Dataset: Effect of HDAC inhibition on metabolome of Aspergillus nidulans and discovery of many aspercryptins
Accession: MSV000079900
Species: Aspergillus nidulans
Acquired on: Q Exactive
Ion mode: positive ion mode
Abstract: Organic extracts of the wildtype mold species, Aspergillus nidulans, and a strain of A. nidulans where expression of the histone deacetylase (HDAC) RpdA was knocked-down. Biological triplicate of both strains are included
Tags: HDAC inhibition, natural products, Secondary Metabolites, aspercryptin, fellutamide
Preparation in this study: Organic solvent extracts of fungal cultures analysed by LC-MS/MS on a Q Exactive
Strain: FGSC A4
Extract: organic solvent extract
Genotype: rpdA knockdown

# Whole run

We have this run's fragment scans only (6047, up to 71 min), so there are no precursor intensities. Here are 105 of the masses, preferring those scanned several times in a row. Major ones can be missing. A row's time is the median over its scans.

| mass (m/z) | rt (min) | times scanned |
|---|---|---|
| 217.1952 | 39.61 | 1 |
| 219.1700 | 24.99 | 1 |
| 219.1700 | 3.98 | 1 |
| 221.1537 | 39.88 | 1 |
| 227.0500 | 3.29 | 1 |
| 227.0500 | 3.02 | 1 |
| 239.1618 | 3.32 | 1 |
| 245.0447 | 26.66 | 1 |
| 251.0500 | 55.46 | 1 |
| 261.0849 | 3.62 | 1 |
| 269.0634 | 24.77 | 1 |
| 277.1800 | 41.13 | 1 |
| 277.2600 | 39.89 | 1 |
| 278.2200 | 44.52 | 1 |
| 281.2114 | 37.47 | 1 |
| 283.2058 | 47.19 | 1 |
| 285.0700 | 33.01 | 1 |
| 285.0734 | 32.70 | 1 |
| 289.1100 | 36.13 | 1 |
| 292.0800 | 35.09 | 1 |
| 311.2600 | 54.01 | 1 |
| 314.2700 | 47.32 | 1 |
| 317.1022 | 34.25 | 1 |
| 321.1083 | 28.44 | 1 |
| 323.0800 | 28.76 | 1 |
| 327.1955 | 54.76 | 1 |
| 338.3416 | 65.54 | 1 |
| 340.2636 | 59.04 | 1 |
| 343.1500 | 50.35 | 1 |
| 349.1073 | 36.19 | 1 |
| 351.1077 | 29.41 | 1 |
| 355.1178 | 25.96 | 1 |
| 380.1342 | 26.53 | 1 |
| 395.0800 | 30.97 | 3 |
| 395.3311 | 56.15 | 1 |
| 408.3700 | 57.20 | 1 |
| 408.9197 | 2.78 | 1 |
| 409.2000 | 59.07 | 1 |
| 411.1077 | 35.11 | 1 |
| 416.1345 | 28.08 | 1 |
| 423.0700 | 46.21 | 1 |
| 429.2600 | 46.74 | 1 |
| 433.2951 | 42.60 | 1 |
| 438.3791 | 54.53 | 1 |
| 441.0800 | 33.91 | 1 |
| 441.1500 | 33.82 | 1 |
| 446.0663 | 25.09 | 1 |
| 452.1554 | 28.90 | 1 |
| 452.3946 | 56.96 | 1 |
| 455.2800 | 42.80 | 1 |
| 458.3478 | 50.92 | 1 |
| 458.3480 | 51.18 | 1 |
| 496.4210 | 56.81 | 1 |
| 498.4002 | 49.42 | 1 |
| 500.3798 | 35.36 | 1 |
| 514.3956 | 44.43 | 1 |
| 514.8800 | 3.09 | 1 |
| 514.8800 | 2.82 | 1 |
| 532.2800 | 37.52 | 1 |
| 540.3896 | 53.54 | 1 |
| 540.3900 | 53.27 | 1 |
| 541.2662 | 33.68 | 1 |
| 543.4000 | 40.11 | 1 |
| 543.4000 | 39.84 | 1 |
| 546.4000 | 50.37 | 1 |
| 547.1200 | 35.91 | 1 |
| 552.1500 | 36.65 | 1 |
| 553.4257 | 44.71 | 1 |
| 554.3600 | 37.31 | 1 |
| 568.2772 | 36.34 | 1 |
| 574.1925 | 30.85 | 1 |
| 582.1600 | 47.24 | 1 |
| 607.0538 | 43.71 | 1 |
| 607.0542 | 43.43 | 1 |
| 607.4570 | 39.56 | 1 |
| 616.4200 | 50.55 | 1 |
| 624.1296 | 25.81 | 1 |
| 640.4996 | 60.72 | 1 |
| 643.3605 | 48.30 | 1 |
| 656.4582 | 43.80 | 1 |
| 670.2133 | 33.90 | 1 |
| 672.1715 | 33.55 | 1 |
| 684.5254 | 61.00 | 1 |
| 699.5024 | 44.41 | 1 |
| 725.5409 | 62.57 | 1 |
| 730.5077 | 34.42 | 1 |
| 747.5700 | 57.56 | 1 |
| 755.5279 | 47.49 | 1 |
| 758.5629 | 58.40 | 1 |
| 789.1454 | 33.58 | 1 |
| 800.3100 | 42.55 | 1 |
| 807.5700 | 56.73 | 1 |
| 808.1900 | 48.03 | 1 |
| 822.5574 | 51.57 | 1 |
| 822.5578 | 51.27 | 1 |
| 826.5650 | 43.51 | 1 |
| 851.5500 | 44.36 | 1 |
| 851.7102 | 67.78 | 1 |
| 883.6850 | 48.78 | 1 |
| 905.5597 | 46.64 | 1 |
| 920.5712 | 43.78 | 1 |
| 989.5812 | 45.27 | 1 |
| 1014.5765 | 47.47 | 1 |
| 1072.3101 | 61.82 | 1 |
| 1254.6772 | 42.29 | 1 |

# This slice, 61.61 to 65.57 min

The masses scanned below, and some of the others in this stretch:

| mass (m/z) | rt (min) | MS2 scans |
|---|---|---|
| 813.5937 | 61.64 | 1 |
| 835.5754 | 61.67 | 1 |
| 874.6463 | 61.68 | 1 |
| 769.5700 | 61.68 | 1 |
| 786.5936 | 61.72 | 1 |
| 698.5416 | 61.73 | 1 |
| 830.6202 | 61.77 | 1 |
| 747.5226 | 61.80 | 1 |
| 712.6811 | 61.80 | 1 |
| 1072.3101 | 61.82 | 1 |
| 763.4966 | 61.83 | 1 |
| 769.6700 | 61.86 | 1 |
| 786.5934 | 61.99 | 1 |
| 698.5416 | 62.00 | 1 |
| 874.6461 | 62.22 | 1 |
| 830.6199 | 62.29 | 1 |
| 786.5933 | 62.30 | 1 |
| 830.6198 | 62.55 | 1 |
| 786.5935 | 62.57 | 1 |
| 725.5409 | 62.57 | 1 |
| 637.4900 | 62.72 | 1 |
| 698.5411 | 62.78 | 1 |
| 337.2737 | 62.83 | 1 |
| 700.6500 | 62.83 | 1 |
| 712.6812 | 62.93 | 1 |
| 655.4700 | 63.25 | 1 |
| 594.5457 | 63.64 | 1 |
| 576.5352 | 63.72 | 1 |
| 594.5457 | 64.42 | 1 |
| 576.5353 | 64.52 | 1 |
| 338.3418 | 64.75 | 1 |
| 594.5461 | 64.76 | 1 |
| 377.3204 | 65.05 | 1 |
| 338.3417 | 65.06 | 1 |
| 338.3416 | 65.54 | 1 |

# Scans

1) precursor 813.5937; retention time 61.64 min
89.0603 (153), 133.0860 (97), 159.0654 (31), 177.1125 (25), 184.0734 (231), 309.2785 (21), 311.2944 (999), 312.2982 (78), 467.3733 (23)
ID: [M+H]+ of C42H84O14; a weak lead is CCCCCCCCCCCCCCCCCC(=O)OCCOCCOCCOCCOCCOCCOCCOCCOCCOCCOCCOCCO or something close to it. Estimated probability 0.66.
Peak assignments: m/z 89.0603 C4H9O2+ | m/z 133.0860 C6H13O3+ | m/z 311.2944 C20H39O2+

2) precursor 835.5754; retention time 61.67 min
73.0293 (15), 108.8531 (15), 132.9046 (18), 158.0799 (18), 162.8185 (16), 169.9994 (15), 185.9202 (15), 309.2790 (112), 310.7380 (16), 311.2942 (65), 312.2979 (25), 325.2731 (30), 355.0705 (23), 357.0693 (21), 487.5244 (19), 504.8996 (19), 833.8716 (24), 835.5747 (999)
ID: Elutes with scan 1, and the two masses fit one molecule, C42H84O14, as [M+H]+ there and [M+Na]+ here. The ion is then C42H84NaO14+.

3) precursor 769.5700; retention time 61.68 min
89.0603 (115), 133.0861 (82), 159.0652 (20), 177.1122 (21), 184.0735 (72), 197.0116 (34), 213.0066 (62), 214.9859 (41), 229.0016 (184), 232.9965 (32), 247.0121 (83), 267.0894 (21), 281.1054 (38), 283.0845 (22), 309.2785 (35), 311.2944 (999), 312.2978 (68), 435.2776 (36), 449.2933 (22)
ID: Fragments with one fitting formula: 133.0861 C6H13O3+, 89.0603 C4H9O2+.

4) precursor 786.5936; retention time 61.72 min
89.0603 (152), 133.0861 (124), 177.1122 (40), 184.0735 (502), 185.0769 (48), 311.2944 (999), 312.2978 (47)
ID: Fragments with one fitting formula: 133.0861 C6H13O3+, 89.0603 C4H9O2+. Often a marker: 89.0603 (polyethylene glycol unit); isomers are possible.

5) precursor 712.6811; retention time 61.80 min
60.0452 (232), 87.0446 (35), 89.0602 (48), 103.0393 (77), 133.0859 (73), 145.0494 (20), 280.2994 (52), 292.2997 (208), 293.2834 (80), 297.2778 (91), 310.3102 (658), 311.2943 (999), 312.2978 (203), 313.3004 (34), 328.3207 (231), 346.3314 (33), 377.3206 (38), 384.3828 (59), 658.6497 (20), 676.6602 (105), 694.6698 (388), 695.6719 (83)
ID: Composition C44H90NO5+; not identified further.

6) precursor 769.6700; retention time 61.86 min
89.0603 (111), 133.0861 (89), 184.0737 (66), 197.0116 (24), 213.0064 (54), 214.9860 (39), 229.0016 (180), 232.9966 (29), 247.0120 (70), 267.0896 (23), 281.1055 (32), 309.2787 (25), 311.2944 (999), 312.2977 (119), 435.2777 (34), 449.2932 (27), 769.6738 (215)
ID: Fragments with one fitting formula: 133.0861 C6H13O3+, 89.0603 C4H9O2+.

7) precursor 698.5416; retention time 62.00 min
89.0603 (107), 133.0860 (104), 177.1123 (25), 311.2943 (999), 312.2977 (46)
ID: Composition C36H76NO11+; not identified further.

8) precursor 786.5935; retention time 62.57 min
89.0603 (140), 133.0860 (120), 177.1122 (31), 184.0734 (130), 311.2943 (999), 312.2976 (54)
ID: Composition C40H84NO13+; not identified further.

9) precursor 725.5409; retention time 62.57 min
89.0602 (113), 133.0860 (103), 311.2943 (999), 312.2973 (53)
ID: Best ion formula, uncertain: C38H77O12+.

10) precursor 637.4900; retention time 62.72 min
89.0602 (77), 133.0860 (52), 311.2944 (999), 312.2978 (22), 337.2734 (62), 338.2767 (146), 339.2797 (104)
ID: [M+H]+ of C34H68O10; a weak lead is CCCCCCCCCCCCCCCCCC(=O)OCCOCCOCCOCCOCCOCCOCCOCCO or something close to it. Estimated probability 0.60.
Peak assignments: m/z 311.2944 C20H39O2+

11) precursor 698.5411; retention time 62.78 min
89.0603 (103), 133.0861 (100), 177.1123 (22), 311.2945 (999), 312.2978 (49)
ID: Ion C36H76NO11+, likely [M+NH4]+ of C36H72O11; structure open. Estimated probability 0.99. Class: Fatty Acyls.
Peak assignments: m/z 89.0603 C4H9O2+ | m/z 133.0861 C6H13O3+ | m/z 311.2945 C20H39O2+

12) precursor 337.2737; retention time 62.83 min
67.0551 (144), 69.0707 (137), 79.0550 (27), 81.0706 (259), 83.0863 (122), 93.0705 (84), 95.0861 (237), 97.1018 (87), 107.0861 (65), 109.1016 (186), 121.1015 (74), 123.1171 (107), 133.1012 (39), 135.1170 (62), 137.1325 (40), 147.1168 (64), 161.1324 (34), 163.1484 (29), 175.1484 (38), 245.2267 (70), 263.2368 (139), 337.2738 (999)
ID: A weak lead: MG 18:2, C21H38O4, [M+H-H2O]+. Estimated probability 0.69.
Peak assignments: m/z 67.0551 C5H7+ | m/z 69.0707 C5H9+ | m/z 79.0550 C6H7+ | m/z 81.0706 C6H9+ | m/z 83.0863 C6H11+ | m/z 93.0705 C7H9+ | m/z 95.0861 C7H11+ | m/z 97.1018 C7H13+ | m/z 107.0861 C8H11+ | m/z 109.1016 C8H13+ | m/z 121.1015 C9H13+ | m/z 123.1171 C9H15+ | m/z 133.1012 C10H13+ | m/z 135.1170 C10H15+ | m/z 137.1325 C10H17+ | m/z 147.1168 C11H15+ | m/z 161.1324 C12H17+ | m/z 163.1484 C12H19+ | m/z 175.1484 C13H19+ | m/z 245.2267 C18H29+ (loss of C3H8O3) | m/z 263.2368 C18H31O+ (loss of C3H6O2) | m/z 337.2738 C21H37O3+ (precursor)

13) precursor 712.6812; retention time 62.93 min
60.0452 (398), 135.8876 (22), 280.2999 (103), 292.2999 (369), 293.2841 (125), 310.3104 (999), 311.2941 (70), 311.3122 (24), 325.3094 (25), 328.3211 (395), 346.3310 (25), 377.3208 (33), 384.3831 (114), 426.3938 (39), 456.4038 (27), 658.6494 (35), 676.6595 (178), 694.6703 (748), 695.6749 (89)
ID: Ion C44H90NO5+, likely [M+H]+ of C44H89NO5; structure open. Estimated probability 0.89.
Peak assignments: m/z 60.0452 C2H6NO+ | m/z 280.2999 C19H38N+ | m/z 292.2999 C20H38N+ | m/z 293.2841 C20H37O+ | m/z 310.3104 C20H40NO+ | m/z 328.3211 C20H42NO2+

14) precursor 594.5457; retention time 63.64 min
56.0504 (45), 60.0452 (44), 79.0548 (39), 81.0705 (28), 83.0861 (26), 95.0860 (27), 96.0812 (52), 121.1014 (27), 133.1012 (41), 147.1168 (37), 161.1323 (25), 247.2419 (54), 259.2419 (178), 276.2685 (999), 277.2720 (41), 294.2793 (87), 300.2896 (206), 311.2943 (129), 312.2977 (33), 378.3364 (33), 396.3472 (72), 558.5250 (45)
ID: Likely the lipid Cer 37:2;O3 (C37H71NO4, [M+H]+). Estimated probability 0.90.
Peak assignments: m/z 56.0504 C3H6N+ | m/z 60.0452 C2H6NO+ | m/z 96.0812 C6H10N+ | m/z 133.1012 C10H13+ | m/z 247.2419 C18H31+ | m/z 276.2685 C19H34N+ | m/z 294.2793 C19H36NO+ | m/z 300.2896 C18H38NO2+ | m/z 396.3472 C24H46NO3+ | m/z 558.5250 C37H68NO2+ (loss of 2 H2O)

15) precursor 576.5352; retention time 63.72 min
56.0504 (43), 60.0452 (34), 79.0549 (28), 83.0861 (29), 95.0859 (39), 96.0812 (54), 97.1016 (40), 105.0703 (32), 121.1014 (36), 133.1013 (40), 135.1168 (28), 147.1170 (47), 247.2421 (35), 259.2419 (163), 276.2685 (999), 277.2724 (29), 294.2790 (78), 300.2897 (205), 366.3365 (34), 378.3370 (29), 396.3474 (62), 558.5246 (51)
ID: Ion C37H70NO3+, likely [M+H]+ of C37H69NO3; structure open. Estimated probability 0.83.
Peak assignments: m/z 56.0504 C3H6N+ | m/z 96.0812 C6H10N+ | m/z 147.1170 C11H15+ | m/z 276.2685 C19H34N+ | m/z 300.2897 C18H38NO2+ | m/z 396.3474 C24H46NO3+ | m/z 558.5246 C37H68NO2+ (loss of H2O)

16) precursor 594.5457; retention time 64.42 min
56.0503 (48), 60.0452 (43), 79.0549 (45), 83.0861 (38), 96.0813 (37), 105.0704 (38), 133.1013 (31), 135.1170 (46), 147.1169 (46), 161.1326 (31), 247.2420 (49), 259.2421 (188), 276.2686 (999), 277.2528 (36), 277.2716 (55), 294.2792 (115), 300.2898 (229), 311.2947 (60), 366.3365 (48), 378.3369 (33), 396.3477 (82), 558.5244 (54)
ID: Likely the lipid Cer 37:2;O3 (C37H71NO4, [M+H]+). Estimated probability 0.89.
Peak assignments: m/z 56.0503 C3H6N+ | m/z 60.0452 C2H6NO+ | m/z 79.0549 C6H7+ | m/z 135.1170 C10H15+ | m/z 147.1169 C11H15+ | m/z 247.2420 C18H31+ | m/z 259.2421 C19H31+ | m/z 276.2686 C19H34N+ | m/z 294.2792 C19H36NO+ | m/z 300.2898 C18H38NO2+ | m/z 311.2947 C20H39O2+ | m/z 366.3365 C23H44NO2+ | m/z 396.3477 C24H46NO3+ | m/z 558.5244 C37H68NO2+ (loss of 2 H2O)

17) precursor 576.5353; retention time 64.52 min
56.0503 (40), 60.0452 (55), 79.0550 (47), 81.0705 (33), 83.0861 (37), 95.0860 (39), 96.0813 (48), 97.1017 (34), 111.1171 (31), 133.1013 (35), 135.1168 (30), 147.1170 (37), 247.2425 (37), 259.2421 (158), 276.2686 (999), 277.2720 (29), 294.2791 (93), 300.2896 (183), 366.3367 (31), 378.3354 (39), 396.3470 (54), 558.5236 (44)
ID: Ion C37H70NO3+, likely [M+H]+ of C37H69NO3; structure open. Estimated probability 0.83.
Peak assignments: m/z 56.0503 C3H6N+ | m/z 60.0452 C2H6NO+ | m/z 79.0550 C6H7+ | m/z 96.0813 C6H10N+ | m/z 259.2421 C19H31+ | m/z 276.2686 C19H34N+ | m/z 294.2791 C19H36NO+ | m/z 300.2896 C18H38NO2+

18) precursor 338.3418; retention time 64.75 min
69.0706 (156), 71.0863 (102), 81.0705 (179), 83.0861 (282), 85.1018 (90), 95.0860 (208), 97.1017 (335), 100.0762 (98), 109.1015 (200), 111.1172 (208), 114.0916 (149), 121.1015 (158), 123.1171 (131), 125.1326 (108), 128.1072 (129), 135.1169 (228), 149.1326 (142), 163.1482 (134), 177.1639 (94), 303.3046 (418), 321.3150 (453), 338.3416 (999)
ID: [M+H]+ of FA 22:1 amide, C22H43NO; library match, given at the level the spectrum supports.
Peak assignments: m/z 69.0706 C5H9+ | m/z 71.0863 C5H11+ | m/z 81.0705 C6H9+ | m/z 83.0861 C6H11+ | m/z 85.1018 C6H13+ | m/z 95.0860 C7H11+ | m/z 97.1017 C7H13+ | m/z 100.0762 C5H10NO+ | m/z 109.1015 C8H13+ | m/z 111.1172 C8H15+ | m/z 114.0916 C6H12NO+ | m/z 121.1015 C9H13+ | m/z 123.1171 C9H15+ | m/z 125.1326 C9H17+ | m/z 128.1072 C7H14NO+ | m/z 135.1169 C10H15+ | m/z 149.1326 C11H17+ | m/z 163.1482 C12H19+ | m/z 177.1639 C13H21+ | m/z 303.3046 C22H39+ (loss of H2O + NH3) | m/z 338.3416 C22H44NO+ (precursor)

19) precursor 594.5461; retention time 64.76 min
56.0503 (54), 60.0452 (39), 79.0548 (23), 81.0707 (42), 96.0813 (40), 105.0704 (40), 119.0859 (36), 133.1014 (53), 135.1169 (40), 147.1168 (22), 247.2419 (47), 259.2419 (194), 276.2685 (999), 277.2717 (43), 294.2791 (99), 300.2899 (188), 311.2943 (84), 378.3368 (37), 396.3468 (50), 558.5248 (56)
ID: Likely the lipid Cer 37:2;O3 (C37H71NO4, [M+H]+). Estimated probability 0.89.
Peak assignments: m/z 56.0503 C3H6N+ | m/z 81.0707 C6H9+ | m/z 96.0813 C6H10N+ | m/z 133.1014 C10H13+ | m/z 135.1169 C10H15+ | m/z 247.2419 C18H31+ | m/z 259.2419 C19H31+ | m/z 276.2685 C19H34N+ | m/z 294.2791 C19H36NO+ | m/z 300.2899 C18H38NO2+ | m/z 558.5248 C37H68NO2+ (loss of 2 H2O)

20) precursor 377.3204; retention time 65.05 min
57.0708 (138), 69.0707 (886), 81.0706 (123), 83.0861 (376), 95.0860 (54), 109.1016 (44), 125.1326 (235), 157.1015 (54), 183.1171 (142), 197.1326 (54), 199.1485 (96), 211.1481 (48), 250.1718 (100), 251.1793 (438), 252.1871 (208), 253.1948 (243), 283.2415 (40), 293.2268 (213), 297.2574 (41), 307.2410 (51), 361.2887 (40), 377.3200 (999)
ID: Ion C28H41+, likely [M+H-2H2O]+ of C28H44O2; structure open. Estimated probability 0.82.
Ranked candidates for C28H44O2 [M+H-2H2O]+: 5,6-Epoxyergosterol, CC(C)C(C)C=CC(C)C1CCC2C3=CC4OC45CC(O)CCC5(C)C3CCC21C 0.10 | CC(C)C(C)C=CC(C)C1CCC2C3=CCC4(O)CC(O)CCC4(C)C3=CCC21C (in silico) 0.04 | CC(C)C(C)C=CC(C)C1CCC2C3=CC(O)C4=CC(O)CCC4(C)C3CCC21C (in silico) 0.04 | other 0.82
Peak assignments: m/z 57.0708 C4H9+ | m/z 69.0707 C5H9+ | m/z 81.0706 C6H9+ | m/z 83.0861 C6H11+ | m/z 95.0860 C7H11+ | m/z 109.1016 C8H13+ | m/z 125.1326 C9H17+ | m/z 157.1015 C12H13+ | m/z 183.1171 C14H15+ | m/z 197.1326 C15H17+ | m/z 199.1485 C15H19+ | m/z 211.1481 C16H19+ | m/z 250.1718 C19H22+• | m/z 251.1793 C19H23+ | m/z 293.2268 C22H29+ (loss of C6H12) | m/z 377.3200 C28H41+ (precursor)

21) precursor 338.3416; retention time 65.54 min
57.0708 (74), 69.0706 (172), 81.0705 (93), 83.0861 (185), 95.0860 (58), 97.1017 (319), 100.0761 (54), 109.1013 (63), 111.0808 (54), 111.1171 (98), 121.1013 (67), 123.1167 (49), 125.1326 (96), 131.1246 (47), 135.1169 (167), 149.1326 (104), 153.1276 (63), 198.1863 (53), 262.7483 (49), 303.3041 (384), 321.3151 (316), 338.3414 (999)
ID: Composition C22H44NO+; not identified further. Estimated probability 1.00.
Peak assignments: m/z 57.0708 C4H9+ | m/z 69.0706 C5H9+ | m/z 81.0705 C6H9+ | m/z 83.0861 C6H11+ | m/z 95.0860 C7H11+ | m/z 97.1017 C7H13+ | m/z 100.0761 C5H10NO+ | m/z 109.1013 C8H13+ | m/z 111.0808 C7H11O+ | m/z 111.1171 C8H15+ | m/z 121.1013 C9H13+ | m/z 123.1167 C9H15+ | m/z 125.1326 C9H17+ | m/z 135.1169 C10H15+ | m/z 149.1326 C11H17+ | m/z 153.1276 C10H17O+ | m/z 198.1863 C12H24NO+ | m/z 321.3151 C22H41O+ (loss of NH3) | m/z 338.3414 C22H44NO+ (precursor)

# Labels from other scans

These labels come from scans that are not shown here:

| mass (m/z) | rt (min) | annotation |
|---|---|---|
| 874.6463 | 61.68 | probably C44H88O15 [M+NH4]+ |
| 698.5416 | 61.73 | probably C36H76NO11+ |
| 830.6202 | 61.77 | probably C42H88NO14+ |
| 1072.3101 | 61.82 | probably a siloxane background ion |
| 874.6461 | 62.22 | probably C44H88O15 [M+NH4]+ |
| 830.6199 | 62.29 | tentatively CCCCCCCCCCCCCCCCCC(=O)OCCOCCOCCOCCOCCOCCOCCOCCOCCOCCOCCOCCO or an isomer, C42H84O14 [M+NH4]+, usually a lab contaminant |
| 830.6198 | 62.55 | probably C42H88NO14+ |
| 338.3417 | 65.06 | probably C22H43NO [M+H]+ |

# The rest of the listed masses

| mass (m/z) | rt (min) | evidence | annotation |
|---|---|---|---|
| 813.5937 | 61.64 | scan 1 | tentatively CCCCCCCCCCCCCCCCCC(=O)OCCOCCOCCOCCOCCOCCOCCOCCOCCOCCOCCOCCO or an isomer, C42H84O14 [M+H]+, usually a lab contaminant |
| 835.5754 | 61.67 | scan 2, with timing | probably [M+Na]+ of the molecule that gives 813.5937 (C42H84O14), usually a lab contaminant |
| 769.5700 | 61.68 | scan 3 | unlabelled |
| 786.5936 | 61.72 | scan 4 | unlabelled |
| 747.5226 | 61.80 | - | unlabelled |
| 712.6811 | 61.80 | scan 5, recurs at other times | probably C44H90NO5+ (perhaps background, or a peak's tail) |
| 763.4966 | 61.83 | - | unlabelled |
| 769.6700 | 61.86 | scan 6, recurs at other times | unlabelled (perhaps background, or a peak's tail) |
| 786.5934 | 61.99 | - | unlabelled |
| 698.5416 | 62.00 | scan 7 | probably C36H76NO11+ |
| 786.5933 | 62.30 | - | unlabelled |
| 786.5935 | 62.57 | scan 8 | probably C40H84NO13+ |
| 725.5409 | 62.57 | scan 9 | tentatively C38H77O12+ |
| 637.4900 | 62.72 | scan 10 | tentatively CCCCCCCCCCCCCCCCCC(=O)OCCOCCOCCOCCOCCOCCOCCOCCO or an isomer, C34H68O10 [M+H]+, usually a lab contaminant |
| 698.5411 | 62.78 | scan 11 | probably C36H72O11 [M+NH4]+ |
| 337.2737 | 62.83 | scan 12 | tentatively MG 18:2, C21H38O4 [M+H-H2O]+ |
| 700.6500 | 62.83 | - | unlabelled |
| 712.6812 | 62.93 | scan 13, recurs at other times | probably C44H89NO5 [M+H]+ (perhaps background, or a peak's tail) |
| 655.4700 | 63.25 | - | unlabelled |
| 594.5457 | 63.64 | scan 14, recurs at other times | likely Cer 37:2;O3, C37H71NO4 [M+H]+ (perhaps background, or a peak's tail) |
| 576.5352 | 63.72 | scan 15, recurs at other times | probably C37H69NO3 [M+H]+ (perhaps background, or a peak's tail) |
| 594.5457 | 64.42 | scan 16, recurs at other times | likely Cer 37:2;O3, C37H71NO4 [M+H]+ (perhaps background, or a peak's tail) |
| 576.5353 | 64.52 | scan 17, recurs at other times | probably C37H69NO3 [M+H]+ (perhaps background, or a peak's tail) |
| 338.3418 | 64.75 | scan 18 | putatively FA 22:1 amide, C22H43NO [M+H]+, usually a lab contaminant |
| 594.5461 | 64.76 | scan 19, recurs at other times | likely Cer 37:2;O3, C37H71NO4 [M+H]+ (perhaps background, or a peak's tail) |
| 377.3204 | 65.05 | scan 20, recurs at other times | probably C28H44O2 [M+H-2H2O]+ (perhaps background, or a peak's tail) |
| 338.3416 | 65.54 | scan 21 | C22H44NO+ |

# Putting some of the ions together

- At 61.64 min, 2 masses probably come from one molecule, tentatively CCCCCCCCCCCCCCCCCC(=O)OCCOCCOCCOCCOCCOCCOCCOCCOCCOCCOCCOCCO or an isomer (C42H84O14), usually a lab contaminant: 813.5937 [M+H]+ and 835.5754 [M+Na]+.